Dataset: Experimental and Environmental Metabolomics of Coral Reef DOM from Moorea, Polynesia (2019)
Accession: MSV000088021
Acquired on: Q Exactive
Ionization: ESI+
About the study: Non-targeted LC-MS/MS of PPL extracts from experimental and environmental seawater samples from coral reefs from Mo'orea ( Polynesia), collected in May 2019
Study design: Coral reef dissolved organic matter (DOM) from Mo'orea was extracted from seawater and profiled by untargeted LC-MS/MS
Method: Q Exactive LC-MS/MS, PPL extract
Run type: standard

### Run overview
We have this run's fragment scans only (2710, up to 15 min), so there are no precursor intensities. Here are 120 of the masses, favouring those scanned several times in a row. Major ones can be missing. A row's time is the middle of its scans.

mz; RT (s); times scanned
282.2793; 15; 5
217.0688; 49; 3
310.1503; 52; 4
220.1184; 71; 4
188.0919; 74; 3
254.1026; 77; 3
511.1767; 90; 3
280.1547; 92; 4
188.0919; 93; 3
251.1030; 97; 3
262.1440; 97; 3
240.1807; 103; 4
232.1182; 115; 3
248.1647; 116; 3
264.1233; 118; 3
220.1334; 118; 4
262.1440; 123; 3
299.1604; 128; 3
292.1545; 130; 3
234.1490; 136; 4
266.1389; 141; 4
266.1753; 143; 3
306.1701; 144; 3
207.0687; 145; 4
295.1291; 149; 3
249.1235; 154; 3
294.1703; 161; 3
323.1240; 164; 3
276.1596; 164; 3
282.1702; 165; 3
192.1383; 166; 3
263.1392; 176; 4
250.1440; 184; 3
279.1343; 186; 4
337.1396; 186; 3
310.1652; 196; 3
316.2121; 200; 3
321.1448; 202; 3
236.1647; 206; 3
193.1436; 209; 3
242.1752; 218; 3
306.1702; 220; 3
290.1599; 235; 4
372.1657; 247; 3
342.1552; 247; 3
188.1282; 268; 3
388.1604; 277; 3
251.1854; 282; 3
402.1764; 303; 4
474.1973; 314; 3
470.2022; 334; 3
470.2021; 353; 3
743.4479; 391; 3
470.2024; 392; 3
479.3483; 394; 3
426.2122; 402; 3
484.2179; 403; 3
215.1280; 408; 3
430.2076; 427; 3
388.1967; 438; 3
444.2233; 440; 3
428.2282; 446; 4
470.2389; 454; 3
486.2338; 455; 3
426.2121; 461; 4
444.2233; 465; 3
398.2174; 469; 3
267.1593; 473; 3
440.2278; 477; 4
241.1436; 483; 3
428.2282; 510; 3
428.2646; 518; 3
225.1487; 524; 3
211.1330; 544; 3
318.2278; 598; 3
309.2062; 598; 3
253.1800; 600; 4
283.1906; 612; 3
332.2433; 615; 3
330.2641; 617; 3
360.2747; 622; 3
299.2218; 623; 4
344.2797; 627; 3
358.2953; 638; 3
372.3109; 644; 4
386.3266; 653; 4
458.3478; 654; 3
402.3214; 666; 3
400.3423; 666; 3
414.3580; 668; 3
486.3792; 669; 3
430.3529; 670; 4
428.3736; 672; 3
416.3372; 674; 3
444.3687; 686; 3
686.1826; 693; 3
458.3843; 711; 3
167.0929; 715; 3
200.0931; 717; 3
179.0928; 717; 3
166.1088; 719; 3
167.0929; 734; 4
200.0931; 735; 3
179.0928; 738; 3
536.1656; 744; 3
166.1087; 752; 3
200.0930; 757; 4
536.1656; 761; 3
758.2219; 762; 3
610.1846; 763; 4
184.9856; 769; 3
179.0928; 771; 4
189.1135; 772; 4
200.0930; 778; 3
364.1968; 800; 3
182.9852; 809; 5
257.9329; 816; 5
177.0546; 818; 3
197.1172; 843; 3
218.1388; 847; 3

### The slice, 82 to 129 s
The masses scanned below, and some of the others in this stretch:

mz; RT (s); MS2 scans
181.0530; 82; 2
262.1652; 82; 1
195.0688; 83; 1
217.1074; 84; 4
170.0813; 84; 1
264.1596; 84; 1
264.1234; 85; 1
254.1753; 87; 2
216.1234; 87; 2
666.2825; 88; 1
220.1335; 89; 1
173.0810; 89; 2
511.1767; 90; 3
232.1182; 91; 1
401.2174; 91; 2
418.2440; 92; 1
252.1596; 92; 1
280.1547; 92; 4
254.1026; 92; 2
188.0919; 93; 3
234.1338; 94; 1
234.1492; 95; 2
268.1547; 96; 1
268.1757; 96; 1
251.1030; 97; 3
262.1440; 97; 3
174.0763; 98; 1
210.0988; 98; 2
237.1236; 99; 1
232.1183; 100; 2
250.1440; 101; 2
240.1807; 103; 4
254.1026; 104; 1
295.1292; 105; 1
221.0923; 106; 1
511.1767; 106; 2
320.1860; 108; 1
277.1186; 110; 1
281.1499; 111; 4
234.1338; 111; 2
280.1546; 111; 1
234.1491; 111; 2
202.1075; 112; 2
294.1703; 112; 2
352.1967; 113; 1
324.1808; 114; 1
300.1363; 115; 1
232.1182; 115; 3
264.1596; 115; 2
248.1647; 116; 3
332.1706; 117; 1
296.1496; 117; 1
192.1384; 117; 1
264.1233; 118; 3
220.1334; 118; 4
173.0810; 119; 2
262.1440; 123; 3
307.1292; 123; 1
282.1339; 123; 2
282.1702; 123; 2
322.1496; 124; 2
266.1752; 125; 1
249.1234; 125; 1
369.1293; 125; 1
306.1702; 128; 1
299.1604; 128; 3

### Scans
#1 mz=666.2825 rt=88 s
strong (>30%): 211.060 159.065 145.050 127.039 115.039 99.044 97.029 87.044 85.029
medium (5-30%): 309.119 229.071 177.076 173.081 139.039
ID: Likely formula C25H44O19 ([M+NH4]+, ion C25H48NO19+). Likely class: Organooxygen compounds.

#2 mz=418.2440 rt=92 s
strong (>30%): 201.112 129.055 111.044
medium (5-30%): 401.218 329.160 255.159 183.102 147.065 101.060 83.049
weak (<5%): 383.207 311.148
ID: Formula C20H32O8, ion [M+NH4]+. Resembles (AA-BD)2 cylic (O=C1CCCCC(=O)OCCCCOC(=O)CCCCC(=O)OCCCCO1) but not peak for peak; possibly an isomer.

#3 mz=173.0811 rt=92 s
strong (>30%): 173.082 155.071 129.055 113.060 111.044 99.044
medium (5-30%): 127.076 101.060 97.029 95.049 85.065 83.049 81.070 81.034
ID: Ion formula C8H13O4+; adduct and structure open. May be an in-source fragment.

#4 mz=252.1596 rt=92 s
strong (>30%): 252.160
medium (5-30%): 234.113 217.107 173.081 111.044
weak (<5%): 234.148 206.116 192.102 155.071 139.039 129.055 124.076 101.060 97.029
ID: Best ion formula, uncertain: C14H22NO3+. This scan alone may not settle the call.

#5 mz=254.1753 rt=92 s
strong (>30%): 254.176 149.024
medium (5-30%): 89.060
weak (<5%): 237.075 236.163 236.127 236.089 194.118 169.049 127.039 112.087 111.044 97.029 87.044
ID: Best ion formula, uncertain: C14H24NO3+. This scan alone may not settle the call.

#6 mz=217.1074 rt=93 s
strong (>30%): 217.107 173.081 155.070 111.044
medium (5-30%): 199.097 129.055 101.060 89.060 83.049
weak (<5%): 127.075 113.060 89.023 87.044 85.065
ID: Ion formula C10H17O5+; adduct and structure open.

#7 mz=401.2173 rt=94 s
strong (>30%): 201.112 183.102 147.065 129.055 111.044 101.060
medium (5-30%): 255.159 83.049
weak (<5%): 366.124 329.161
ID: Ion formula C20H33O8+; adduct and structure open. Likely class: Carboxylic acids and derivatives.

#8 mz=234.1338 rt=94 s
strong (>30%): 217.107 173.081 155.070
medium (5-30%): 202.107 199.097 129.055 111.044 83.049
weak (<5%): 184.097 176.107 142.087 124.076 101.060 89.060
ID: Ion formula C10H20NO5+; adduct and structure open.

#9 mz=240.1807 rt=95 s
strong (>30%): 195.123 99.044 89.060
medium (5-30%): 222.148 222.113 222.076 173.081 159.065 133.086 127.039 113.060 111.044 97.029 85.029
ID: Likely formula C10H22O5 ([M+NH4]+, ion C10H26NO5+).

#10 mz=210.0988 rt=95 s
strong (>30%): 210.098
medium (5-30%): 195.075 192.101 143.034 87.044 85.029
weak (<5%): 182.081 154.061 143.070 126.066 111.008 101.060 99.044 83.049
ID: Likely formula C8H11N5O2 ([M+H]+, ion C8H12N5O2+).

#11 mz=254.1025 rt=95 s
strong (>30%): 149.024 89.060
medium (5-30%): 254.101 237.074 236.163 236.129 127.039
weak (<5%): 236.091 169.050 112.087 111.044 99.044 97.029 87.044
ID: Ion formula C12H16NO5+; adduct and structure open.
Candidates for C12H12O5 [M+NH4]+, with the chance of each: O=C1OCCOCCOC(=O)c2ccccc21 23%; other 77%

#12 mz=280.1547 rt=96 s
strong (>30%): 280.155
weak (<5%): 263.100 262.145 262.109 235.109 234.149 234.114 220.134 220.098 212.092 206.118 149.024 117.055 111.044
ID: Neutral losses: H2O to 262.145, CH2O2 to 234.149, C2H6O to 234.114, C2H4O2 to 220.134. Best ion formula, uncertain: C15H22NO4+.

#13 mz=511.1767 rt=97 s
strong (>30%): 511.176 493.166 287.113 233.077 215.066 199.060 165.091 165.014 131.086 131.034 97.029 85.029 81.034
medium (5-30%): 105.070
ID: Neutral losses: H2O to 493.166. Low-mass fragments fit 131.086 C10H11+, 131.034 C5H7O4+, 97.029 C5H5O2+, 85.029 C4H5O2+, 81.034 C5H5O+. Candidate ion formulas, none certain: C19H31N2O14+, score 0.81; C21H36O10PS+, score 0.09. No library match.

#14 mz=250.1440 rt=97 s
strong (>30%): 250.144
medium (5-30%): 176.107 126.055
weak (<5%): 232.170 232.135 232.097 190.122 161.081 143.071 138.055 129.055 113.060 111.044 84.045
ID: Ion formula C14H20NO3+; adduct and structure open.

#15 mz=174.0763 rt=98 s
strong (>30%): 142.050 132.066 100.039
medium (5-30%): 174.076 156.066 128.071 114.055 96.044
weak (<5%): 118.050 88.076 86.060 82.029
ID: Neutral losses: CH4O to 142.050, C2H2O to 132.066, CH2O2 to 128.071, C2H4O2 to 114.055. Likely formula C7H11NO4 ([M+H]+, ion C7H12NO4+).

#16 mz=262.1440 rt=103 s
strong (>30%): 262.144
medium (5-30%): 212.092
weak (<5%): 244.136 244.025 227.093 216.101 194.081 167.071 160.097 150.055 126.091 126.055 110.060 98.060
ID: Neutral losses: C5H8 to 194.081. Best ion formula, uncertain: C15H20NO3+.

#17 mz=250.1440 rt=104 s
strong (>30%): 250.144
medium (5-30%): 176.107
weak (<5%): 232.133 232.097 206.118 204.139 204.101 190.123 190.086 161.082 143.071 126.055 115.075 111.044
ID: Neutral losses: H2O to 232.133, CH2O2 to 204.139, C2H4O2 to 190.123. Ion formula C14H20NO3+; adduct and structure open. This scan alone may not settle the call.

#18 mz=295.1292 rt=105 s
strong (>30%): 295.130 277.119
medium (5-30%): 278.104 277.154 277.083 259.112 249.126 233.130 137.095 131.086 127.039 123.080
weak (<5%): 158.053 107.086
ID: Neutral losses: H2O to 277.119. Likely formula C14H18N2O5 ([M+H]+, ion C14H19N2O5+).

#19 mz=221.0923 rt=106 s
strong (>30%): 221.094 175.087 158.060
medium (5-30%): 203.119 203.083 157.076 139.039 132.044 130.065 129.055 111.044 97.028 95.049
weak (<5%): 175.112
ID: Neutral losses: CH2O2 to 175.087. [M+H]+ of C11H12N2O3; best candidate, uncertain: Oxindolylalanine, NC(CC1C(=O)Nc2ccccc21)C(=O)O.
Candidates for C11H12N2O3 [M+H]+, with the chance of each: Oxindolylalanine, NC(CC1C(=O)Nc2ccccc21)C(=O)O 61%; O=C(O)C1CC2c3ccccc3NOC2N1 4%; 2-(3-amino-2-oxo-3,4-dihydro-1H-quinolin-4-yl)acetic acid, NC1C(=O)Nc2ccccc2C1CC(=O)O 4%; O=C(O)C1CC2(O)c3ccccc3NC2N1 3%; other 28%

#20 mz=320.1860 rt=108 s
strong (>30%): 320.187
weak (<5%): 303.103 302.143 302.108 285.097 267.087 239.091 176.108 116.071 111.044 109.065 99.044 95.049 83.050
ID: Likely formula C18H25NO4 ([M+H]+, ion C18H26NO4+).

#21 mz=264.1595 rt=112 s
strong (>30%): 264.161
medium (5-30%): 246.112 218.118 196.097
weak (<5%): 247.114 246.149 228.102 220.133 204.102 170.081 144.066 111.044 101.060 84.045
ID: Neutral losses: H2O to 246.149, C2H6O to 218.118, C5H8 to 196.097. Ion formula C15H22NO3+; adduct and structure open.

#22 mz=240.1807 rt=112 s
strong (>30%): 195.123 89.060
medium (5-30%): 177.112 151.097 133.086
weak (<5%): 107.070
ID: Neutral losses: C2H7N to 195.123. [M+NH4]+ of C10H22O5, probably 3,6,9,12-Tetraoxatetradecan-1-ol, CCOCCOCCOCCOCCO. Likely class: Organooxygen compounds.
Candidates for C10H22O5 [M+NH4]+, with the chance of each: 3,6,9,12-Tetraoxatetradecan-1-ol, CCOCCOCCOCCOCCO 73%; other 27%

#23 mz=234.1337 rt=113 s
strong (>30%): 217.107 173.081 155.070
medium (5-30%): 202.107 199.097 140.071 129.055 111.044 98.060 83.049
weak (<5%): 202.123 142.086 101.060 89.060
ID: Ion formula C10H20NO5+; adduct and structure open.

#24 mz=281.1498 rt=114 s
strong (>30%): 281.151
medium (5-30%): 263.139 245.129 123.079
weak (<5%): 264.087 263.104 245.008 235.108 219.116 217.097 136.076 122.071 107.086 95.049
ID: Ion formula C14H21N2O4+; adduct and structure open.

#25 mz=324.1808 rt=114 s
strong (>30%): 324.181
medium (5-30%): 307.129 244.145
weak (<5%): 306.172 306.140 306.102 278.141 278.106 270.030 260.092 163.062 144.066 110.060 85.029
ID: Best ion formula, uncertain: C17H26NO5+.

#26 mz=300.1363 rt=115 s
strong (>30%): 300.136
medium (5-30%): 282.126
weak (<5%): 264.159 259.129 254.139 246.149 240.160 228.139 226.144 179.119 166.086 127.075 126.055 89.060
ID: Neutral losses: H2O to 282.126, HCl to 264.159. Best ion formula, uncertain: C15H23ClNO3+.

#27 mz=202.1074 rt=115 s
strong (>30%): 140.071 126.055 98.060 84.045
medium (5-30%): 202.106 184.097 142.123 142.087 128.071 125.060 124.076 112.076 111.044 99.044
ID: Ion formula C9H16NO4+; adduct and structure open.

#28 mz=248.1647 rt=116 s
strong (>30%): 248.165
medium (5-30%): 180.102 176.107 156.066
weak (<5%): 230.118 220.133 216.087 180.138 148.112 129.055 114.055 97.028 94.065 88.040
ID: Neutral losses: C5H8 to 180.102. Best ion formula, uncertain: C15H22NO2+.

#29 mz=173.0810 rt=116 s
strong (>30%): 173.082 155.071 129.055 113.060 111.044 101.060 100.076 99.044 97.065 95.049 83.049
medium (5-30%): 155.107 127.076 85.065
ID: Ion formula C8H13O4+; adduct and structure open. May be an in-source fragment.

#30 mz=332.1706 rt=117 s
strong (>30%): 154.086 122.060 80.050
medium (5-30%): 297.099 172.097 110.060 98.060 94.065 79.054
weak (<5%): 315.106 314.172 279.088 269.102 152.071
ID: Best ion formula, uncertain: C15H26NO7+.

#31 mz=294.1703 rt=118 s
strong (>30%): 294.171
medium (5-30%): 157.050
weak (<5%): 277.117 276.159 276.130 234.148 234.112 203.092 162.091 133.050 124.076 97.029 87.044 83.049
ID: Neutral losses: H2O to 276.159. Best ion formula, uncertain: C16H24NO4+.

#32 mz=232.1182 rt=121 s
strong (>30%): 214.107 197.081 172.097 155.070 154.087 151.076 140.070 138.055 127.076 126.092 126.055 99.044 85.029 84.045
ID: Neutral losses: H2O to 214.107, H2O + NH3 to 197.081, C2H4O2 to 172.097. Likely formula C10H17NO5 ([M+H]+, ion C10H18NO5+).

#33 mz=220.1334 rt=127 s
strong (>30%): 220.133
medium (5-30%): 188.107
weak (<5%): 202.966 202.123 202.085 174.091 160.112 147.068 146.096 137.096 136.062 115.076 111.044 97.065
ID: Ion formula C13H18NO2+; adduct and structure open.

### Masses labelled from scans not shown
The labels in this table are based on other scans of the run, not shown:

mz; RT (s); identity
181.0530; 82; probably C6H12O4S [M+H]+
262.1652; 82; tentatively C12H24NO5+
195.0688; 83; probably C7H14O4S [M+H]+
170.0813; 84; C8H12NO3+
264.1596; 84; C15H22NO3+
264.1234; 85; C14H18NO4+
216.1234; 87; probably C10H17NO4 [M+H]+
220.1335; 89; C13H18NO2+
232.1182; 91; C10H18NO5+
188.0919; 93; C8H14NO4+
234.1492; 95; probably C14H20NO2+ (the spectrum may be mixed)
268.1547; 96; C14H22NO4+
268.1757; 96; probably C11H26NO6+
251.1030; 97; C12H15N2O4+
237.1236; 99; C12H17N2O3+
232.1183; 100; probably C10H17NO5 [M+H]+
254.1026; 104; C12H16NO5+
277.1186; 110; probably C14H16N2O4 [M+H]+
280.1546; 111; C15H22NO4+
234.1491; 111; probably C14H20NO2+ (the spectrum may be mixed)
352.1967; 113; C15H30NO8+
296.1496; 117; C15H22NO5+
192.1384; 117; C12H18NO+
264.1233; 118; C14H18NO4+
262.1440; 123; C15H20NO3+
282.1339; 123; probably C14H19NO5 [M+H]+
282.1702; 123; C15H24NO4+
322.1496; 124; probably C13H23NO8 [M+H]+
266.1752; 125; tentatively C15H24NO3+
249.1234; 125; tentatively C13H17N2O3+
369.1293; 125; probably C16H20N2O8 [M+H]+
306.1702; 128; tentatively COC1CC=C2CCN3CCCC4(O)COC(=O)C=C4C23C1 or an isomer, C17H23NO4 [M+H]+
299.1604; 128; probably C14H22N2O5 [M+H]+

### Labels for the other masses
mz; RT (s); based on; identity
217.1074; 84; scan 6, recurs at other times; C10H17O5+ (perhaps background, or a peak's tail)
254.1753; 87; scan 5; tentatively C14H24NO3+
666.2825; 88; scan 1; probably C25H44O19 [M+NH4]+
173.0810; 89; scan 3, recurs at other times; C8H13O4+ (perhaps background, or a peak's tail)
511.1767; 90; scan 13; unlabelled
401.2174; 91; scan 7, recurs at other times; C20H33O8+ (perhaps background, or a peak's tail)
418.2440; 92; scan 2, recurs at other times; tentatively (AA-BD)2 cylic or an isomer, C20H32O8 [M+NH4]+, usually a lab contaminant (perhaps background, or a peak's tail)
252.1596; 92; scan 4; tentatively C14H22NO3+
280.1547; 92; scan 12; tentatively C15H22NO4+
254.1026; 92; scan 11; C12H16NO5+
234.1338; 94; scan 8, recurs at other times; C10H20NO5+ (perhaps background, or a peak's tail)
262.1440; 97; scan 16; tentatively C15H20NO3+
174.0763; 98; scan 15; probably C7H11NO4 [M+H]+
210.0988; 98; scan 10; probably C8H11N5O2 [M+H]+
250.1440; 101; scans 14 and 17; C14H20NO3+
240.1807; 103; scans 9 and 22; likely 3,6,9,12-Tetraoxatetradecan-1-ol, C10H22O5 [M+NH4]+, usually a lab contaminant
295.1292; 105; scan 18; probably C14H18N2O5 [M+H]+
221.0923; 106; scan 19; tentatively Oxindolylalanine, C11H12N2O3 [M+H]+
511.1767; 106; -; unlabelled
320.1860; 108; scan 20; probably C18H25NO4 [M+H]+
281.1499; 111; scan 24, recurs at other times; C14H21N2O4+ (perhaps background, or a peak's tail)
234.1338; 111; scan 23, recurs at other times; C10H20NO5+ (perhaps background, or a peak's tail)
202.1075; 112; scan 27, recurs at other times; C9H16NO4+ (perhaps background, or a peak's tail)
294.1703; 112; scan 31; tentatively C16H24NO4+
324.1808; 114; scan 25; tentatively C17H26NO5+
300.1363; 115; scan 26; tentatively C15H23ClNO3+
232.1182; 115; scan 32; probably C10H17NO5 [M+H]+
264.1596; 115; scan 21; C15H22NO3+
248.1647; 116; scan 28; tentatively C15H22NO2+
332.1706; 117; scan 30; tentatively C15H26NO7+
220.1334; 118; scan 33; C13H18NO2+
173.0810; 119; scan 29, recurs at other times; C8H13O4+ (perhaps background, or a peak's tail)
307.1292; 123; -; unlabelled